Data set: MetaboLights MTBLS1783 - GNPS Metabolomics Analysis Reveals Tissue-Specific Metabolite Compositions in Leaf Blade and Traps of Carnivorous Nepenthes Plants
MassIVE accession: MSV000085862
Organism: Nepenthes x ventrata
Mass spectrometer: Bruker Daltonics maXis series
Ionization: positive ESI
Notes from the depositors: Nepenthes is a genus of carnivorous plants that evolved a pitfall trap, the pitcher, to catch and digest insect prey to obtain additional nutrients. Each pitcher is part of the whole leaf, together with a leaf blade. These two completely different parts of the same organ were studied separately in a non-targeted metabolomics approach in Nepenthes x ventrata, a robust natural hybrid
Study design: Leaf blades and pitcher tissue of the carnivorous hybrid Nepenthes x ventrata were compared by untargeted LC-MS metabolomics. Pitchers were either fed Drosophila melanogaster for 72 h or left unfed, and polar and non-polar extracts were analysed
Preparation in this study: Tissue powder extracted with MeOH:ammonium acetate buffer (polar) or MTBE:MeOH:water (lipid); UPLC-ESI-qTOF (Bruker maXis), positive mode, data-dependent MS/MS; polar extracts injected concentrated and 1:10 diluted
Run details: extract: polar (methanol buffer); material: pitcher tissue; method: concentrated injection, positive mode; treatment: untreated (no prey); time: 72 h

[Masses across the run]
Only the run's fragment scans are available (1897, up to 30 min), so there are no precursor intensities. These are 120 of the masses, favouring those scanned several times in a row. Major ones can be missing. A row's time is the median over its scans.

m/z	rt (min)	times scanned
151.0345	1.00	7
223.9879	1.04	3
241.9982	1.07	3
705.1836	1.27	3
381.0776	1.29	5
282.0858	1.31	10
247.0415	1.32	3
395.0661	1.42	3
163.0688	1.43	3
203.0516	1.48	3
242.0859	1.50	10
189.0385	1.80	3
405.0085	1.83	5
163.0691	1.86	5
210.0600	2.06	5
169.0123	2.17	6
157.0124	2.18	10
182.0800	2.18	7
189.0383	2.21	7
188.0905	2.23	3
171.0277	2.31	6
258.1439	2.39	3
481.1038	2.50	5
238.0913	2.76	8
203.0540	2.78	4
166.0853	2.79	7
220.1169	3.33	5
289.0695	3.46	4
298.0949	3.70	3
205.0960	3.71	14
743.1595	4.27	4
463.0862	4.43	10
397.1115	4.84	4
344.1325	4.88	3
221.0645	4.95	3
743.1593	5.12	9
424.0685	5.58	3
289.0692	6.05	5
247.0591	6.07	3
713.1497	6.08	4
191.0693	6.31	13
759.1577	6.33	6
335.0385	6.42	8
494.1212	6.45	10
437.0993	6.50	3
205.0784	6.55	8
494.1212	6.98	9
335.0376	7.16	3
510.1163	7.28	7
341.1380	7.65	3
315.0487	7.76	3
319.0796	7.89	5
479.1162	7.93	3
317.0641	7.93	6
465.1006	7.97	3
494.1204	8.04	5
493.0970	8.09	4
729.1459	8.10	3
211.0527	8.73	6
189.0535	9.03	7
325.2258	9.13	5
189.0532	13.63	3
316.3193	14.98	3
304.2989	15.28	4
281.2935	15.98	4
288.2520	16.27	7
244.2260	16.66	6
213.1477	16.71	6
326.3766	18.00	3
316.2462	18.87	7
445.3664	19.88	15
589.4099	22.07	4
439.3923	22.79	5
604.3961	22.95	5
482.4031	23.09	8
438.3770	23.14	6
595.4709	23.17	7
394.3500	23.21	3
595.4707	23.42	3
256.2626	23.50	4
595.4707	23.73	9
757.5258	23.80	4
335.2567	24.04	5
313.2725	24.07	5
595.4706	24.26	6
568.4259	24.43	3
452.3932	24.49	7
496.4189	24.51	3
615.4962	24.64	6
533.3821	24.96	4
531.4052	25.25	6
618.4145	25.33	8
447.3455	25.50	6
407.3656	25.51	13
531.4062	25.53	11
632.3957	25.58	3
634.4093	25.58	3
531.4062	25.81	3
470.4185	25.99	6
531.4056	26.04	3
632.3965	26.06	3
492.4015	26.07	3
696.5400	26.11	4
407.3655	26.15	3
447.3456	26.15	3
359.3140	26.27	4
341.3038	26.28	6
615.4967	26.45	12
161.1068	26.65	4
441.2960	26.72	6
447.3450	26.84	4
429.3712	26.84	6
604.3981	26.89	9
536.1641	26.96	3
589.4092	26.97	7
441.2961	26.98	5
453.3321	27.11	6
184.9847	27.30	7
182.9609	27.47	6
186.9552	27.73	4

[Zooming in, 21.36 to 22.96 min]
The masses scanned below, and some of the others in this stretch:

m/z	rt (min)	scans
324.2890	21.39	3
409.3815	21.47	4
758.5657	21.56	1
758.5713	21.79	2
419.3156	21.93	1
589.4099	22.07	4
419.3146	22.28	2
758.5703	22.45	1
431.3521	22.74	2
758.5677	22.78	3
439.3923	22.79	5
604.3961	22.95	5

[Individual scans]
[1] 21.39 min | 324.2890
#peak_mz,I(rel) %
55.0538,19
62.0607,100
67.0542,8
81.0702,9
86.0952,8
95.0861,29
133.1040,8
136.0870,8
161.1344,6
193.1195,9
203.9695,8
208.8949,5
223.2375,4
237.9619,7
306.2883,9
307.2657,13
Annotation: Lipid: NAE 18:2 (C20H37NO2, [M+H]+).
Fragment ions:
- 55.0538: C4H7+
- 62.0607: C2H8NO+
- 67.0542: C5H7+
- 81.0702: C6H9+
- 95.0861: C7H11+

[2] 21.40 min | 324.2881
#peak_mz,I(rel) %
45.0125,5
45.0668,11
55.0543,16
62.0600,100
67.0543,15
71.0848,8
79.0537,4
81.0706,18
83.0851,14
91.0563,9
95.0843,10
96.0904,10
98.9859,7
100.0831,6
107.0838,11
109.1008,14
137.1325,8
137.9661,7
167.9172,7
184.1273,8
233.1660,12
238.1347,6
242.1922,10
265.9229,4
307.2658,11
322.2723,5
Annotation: Fragments are those of a N-acylethanolamine. Mass fits NAE 18:2, C20H37NO2, as [M+H]+.
Fragment ions:
- 55.0543: C4H7+
- 62.0600: C2H8NO+
- 67.0543: C5H7+
- 71.0848: C5H11+
- 79.0537: C6H7+
- 81.0706: C6H9+
- 83.0851: C6H11+
- 95.0843: C7H11+
- 109.1008: C8H13+
- 137.1325: C10H17+

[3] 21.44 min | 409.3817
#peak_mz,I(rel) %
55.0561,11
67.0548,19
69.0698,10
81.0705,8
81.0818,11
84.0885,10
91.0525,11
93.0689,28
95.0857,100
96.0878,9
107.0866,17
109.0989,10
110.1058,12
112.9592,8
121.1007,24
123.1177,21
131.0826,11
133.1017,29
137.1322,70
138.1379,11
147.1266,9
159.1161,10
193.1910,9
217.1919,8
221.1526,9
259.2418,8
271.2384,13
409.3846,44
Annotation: Ion formula C30H49+; adduct and structure open.
Ranked candidates:
- 0.07 obtusifoliol, C=C(CCC(C)C1CCC2(C)C3=C(CCC12C)C1(C)CCC(O)C(C)C1CC3)C(C)C as [M+H-H2O]+
- 0.04 C=C(C=CCCC(=C)CCC=C(C)CCC=C(C)C)CCC=C(C)CCC=C(C)C as [M+H]+
- 0.89 something else
Fragment ions:
- 67.0548: C5H7+
- 69.0698: C5H9+
- 81.0705: C6H9+
- 93.0689: C7H9+
- 95.0857: C7H11+
- 121.1007: C9H13+
- 123.1177: C9H15+
- 133.1017: C10H13+
- 137.1322: C10H17+
- 159.1161: C12H15+
- 259.2418: C19H31+
- 409.3846: precursor

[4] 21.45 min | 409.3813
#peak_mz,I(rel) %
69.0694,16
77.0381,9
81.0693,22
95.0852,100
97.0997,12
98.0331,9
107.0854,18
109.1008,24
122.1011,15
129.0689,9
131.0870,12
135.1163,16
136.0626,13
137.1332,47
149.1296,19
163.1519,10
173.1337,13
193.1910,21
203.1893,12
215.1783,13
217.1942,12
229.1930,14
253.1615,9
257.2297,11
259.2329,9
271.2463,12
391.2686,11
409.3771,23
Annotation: Ion formula probably C30H49+.
Fragment ions:
- 69.0694: C5H9+
- 77.0381: C6H5+
- 81.0693: C6H9+
- 95.0852: C7H11+
- 107.0854: C8H11+
- 109.1008: C8H13+
- 129.0689: C10H9+
- 135.1163: C10H15+
- 137.1332: C10H17+
- 215.1783: C16H23+
- 217.1942: C16H25+

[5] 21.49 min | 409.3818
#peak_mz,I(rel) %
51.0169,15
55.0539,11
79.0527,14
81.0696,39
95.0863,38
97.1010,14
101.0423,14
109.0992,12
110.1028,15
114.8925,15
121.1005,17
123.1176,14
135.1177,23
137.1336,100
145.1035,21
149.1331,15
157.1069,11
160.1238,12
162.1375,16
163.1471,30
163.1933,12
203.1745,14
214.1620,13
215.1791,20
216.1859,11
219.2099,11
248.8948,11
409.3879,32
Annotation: Ion formula probably C30H49+.

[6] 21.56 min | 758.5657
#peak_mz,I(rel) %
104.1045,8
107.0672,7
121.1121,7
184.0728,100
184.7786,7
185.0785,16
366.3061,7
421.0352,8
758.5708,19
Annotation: Level 3: PC 34:2 | C42H80NO8P | [M+H]+.
Fragment ions:
- 184.0728: C5H15NO4P+
- 758.5708: precursor

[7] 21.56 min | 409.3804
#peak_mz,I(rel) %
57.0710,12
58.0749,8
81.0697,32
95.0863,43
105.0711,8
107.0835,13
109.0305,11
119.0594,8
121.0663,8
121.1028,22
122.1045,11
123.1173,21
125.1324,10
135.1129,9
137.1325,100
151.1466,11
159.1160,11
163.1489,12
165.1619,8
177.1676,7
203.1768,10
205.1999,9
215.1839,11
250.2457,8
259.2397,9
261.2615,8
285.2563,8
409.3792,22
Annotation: Ion formula probably C30H49+.
Fragment ions:
- 81.0697: C6H9+
- 95.0863: C7H11+
- 123.1173: C9H15+
- 125.1324: C9H17+
- 137.1325: C10H17+
- 159.1160: C12H15+
- 163.1489: C12H19+
- 285.2563: C21H33+
- 409.3792: precursor

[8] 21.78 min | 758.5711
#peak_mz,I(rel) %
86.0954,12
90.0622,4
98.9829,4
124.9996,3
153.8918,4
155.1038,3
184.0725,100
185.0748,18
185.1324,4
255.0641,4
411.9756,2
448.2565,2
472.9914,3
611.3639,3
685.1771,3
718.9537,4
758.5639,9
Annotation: Tentatively the lipid PC 34:2 (C42H80NO8P, [M+H]+).
Fragment ions:
- 86.0954: C5H12N+
- 184.0725: C5H15NO4P+
- 758.5639: precursor

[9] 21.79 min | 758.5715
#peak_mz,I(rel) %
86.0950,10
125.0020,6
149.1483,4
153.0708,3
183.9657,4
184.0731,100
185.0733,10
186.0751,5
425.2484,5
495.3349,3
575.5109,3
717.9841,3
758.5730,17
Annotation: Tentatively the lipid PC 34:2 (C42H80NO8P, [M+H]+).
Fragment ions:
- 184.0731: C5H15NO4P+
- 758.5730: precursor

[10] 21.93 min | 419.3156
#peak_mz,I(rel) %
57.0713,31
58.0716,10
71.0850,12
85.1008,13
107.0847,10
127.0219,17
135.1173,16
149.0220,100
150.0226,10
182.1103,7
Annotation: Likely Diisononyl phthalate, CC(C)CCCCCCOC(=O)c1ccccc1C(=O)OCCCCCCC(C)C or a close isomer (C26H42O4, [M+H]+). Class: Benzene and substituted derivatives.
Fragment ions:
- 71.0850: C5H11+
- 85.1008: C6H13+
- 107.0847: C8H11+
- 135.1173: C10H15+
- 149.0220: C8H5O3+

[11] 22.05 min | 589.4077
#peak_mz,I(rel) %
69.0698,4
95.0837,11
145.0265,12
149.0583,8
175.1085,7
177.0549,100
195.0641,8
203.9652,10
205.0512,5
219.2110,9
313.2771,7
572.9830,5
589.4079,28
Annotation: C35H57O7+; most likely C35H56O7 as [M+H]+. No structure assigned. This scan alone may not settle the call.
Ranked candidates for C35H56O7 [M+H]+:
- 0.39 COc1cc(C=CC(=O)OCC2COC(=O)CCCCCCCCCCCCCCCCCCCCCO2)ccc1O
- 0.61 something else
Fragment ions:
- 69.0698: C5H9+
- 177.0549: C10H9O3+
- 195.0641: C10H11O4+
- 219.2110: C16H27+
- 589.4079: precursor

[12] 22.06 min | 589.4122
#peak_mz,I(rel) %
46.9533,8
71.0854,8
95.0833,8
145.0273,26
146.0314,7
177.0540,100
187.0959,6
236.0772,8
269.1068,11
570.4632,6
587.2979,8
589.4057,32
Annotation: C35H57O7+; most likely C35H56O7 as [M+H]+. No structure assigned.
Ranked candidates for C35H56O7 [M+H]+:
- 0.40 COc1cc(C=CC(=O)OCC2COC(=O)CCCCCCCCCCCCCCCCCCCCCO2)ccc1O
- 0.60 something else
Fragment ions:
- 71.0854: C5H11+
- 145.0273: C9H5O2+
- 177.0540: C10H9O3+
- 187.0959: C9H15O4+
- 589.4057: precursor

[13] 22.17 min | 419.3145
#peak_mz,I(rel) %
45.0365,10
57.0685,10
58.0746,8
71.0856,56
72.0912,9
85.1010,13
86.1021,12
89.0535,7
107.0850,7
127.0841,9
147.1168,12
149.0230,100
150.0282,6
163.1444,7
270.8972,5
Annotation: C26H43O4+; most likely C26H42O4 as [M+H]+. No structure assigned. Class: Benzene and substituted derivatives. This scan alone may not settle the call.
Ranked candidates for C26H42O4 [M+H]+:
- 0.12 Maxacalcitol, C=C1C(=CC=C2CCCC3(C)C2CCC3C(C)OCCC(C)(C)O)CC(O)CC1O
- 0.05 Diisononyl phthalate, CC(C)CCCCCCOC(=O)c1ccccc1C(=O)OCCCCCCC(C)C
- 0.04 Octyl decyl phthalate, CCCCCCCCCCOC(=O)c1ccccc1C(=O)OCCCCCCCC
- 0.79 something else
Fragment ions:
- 71.0856: C5H11+
- 85.1010: C6H13+
- 107.0850: C8H11+
- 147.1168: C11H15+
- 149.0230: C8H5O3+

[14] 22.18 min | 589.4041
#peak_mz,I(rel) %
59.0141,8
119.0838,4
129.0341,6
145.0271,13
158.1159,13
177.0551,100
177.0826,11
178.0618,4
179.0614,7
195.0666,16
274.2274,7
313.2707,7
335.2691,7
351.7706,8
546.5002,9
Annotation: Ion formula probably C35H57O7+. This scan alone may not settle the call.
Fragment ions:
- 129.0341: C9H5O+
- 145.0271: C9H5O2+
- 177.0551: C10H9O3+

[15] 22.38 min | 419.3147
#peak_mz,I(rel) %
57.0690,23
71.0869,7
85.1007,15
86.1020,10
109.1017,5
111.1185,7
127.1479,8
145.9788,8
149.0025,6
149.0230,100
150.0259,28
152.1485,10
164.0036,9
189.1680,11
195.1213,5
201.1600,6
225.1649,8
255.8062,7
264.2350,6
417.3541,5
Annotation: C26H43O4+; most likely C26H42O4 as [M+H]+. No structure assigned. Class: Benzene and substituted derivatives. This scan alone may not settle the call.
Ranked candidates for C26H42O4 [M+H]+:
- 0.26 Diisononyl phthalate, CC(C)CCCCCCOC(=O)c1ccccc1C(=O)OCCCCCCC(C)C
- 0.05 CCCC(C)(C)CCCOC(=O)c1ccccc1C(=O)OCCCC(C)CC(C)C
- 0.04 Octyl decyl phthalate, CCCCCCCCCCOC(=O)c1ccccc1C(=O)OCCCCCCCC
- 0.65 something else
Fragment ions:
- 57.0690: C4H9+
- 85.1007: C6H13+
- 109.1017: C8H13+
- 127.1479: C9H19+
- 149.0230: C8H5O3+
- 225.1649: C17H21+

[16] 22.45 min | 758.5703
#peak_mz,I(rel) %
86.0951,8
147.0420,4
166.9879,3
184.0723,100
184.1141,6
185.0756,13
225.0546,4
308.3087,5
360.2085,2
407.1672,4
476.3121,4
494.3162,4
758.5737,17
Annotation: C42H81NO8P+; most likely C42H80NO8P as [M+H]+. No structure assigned. Class: Glycerophospholipids.
Fragment ions:
- 184.0723: C5H15NO4P+
- 225.0546: C14H9O3+
- 758.5737: precursor

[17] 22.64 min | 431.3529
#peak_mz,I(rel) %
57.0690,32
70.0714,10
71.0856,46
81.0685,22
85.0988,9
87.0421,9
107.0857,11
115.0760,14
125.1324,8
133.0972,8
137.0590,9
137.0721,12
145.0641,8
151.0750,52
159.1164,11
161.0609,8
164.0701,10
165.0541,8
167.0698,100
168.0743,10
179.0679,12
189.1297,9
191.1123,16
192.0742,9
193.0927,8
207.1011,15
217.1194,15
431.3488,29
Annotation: Ion formula probably C28H47O3+. This scan alone may not settle the call.
Fragment ions:
- 57.0690: C4H9+
- 71.0856: C5H11+
- 107.0857: C8H11+
- 115.0760: C6H11O2+
- 125.1324: C9H17+
- 137.0590: C8H9O2+
- 145.0641: C10H9O+
- 151.0750: C9H11O2+
- 159.1164: C12H15+
- 165.0541: C9H9O3+
- 167.0698: C9H11O3+
- 207.1011: C12H15O3+
- 431.3488: precursor

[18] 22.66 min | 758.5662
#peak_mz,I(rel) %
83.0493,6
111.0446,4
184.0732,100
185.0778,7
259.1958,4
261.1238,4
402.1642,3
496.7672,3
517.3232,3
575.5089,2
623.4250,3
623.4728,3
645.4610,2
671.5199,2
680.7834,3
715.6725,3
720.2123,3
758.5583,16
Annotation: PC 34:2, C42H80NO8P, [M+H]+; phosphatidylcholine by its class-specific fragments.
Fragment ions:
- 83.0493: C5H7O+
- 111.0446: C6H7O2+
- 184.0732: C5H15NO4P+

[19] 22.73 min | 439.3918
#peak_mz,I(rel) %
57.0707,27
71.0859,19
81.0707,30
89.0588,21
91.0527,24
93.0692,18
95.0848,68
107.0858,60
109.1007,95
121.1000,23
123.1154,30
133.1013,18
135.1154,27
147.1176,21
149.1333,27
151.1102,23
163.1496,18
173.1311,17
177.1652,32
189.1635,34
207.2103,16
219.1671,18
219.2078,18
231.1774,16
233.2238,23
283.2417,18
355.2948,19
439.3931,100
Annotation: Ion formula probably C31H51O+.
Fragment ions:
- 57.0707: C4H9+
- 71.0859: C5H11+
- 81.0707: C6H9+
- 93.0692: C7H9+
- 95.0848: C7H11+
- 107.0858: C8H11+
- 109.1007: C8H13+
- 121.1000: C9H13+
- 133.1013: C10H13+
- 147.1176: C11H15+
- 149.1333: C11H17+
- 173.1311: C13H17+
- 189.1635: C14H21+
- 207.2103: C15H27+
- 283.2417: C21H31+
- 439.3931: precursor

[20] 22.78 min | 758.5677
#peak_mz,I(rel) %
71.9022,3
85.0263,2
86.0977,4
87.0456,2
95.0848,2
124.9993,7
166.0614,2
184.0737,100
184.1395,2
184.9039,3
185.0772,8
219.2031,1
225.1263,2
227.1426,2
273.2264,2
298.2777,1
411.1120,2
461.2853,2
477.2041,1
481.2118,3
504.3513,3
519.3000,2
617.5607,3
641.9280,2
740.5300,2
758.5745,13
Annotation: Fragments are those of a phosphatidylcholine. Mass fits PC 34:2, C42H80NO8P, as [M+H]+.
Fragment ions:
- 124.9993: C2H6O4P+
- 184.0737: C5H15NO4P+
- 758.5745: precursor

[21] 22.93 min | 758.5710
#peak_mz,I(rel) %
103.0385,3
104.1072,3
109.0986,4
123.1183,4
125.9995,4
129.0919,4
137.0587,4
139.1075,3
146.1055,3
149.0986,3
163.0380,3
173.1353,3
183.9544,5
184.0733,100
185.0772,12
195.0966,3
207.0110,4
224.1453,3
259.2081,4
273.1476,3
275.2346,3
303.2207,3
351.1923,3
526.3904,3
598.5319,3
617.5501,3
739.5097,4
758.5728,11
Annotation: Tentatively the lipid PC 34:2 (C42H80NO8P, [M+H]+). This scan alone may not settle the call.
Fragment ions:
- 184.0733: C5H15NO4P+
- 758.5728: precursor

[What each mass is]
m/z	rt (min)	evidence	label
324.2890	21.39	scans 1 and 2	NAE 18:2, C20H37NO2 [M+H]+
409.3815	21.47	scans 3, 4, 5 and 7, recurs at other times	C30H49+ (perhaps background, or a peak's tail)
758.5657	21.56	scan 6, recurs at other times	PC 34:2, C42H80NO8P [M+H]+ (perhaps background, or a peak's tail)
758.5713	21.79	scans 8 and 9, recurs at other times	tentatively PC 34:2, C42H80NO8P [M+H]+ (perhaps background, or a peak's tail)
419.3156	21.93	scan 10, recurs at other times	likely Diisononyl phthalate or an isomer, C26H42O4 [M+H]+, usually a lab contaminant (perhaps background, or a peak's tail)
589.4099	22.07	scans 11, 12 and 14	probably C35H56O7 [M+H]+
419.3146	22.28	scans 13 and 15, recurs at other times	probably C26H42O4 [M+H]+ (perhaps background, or a peak's tail)
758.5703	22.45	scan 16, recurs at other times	probably C42H80NO8P [M+H]+ (perhaps background, or a peak's tail)
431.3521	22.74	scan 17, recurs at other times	tentatively C28H47O3+ (perhaps background, or a peak's tail)
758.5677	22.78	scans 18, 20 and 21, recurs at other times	PC 34:2, C42H80NO8P [M+H]+ (perhaps background, or a peak's tail)
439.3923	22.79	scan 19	tentatively C31H51O+
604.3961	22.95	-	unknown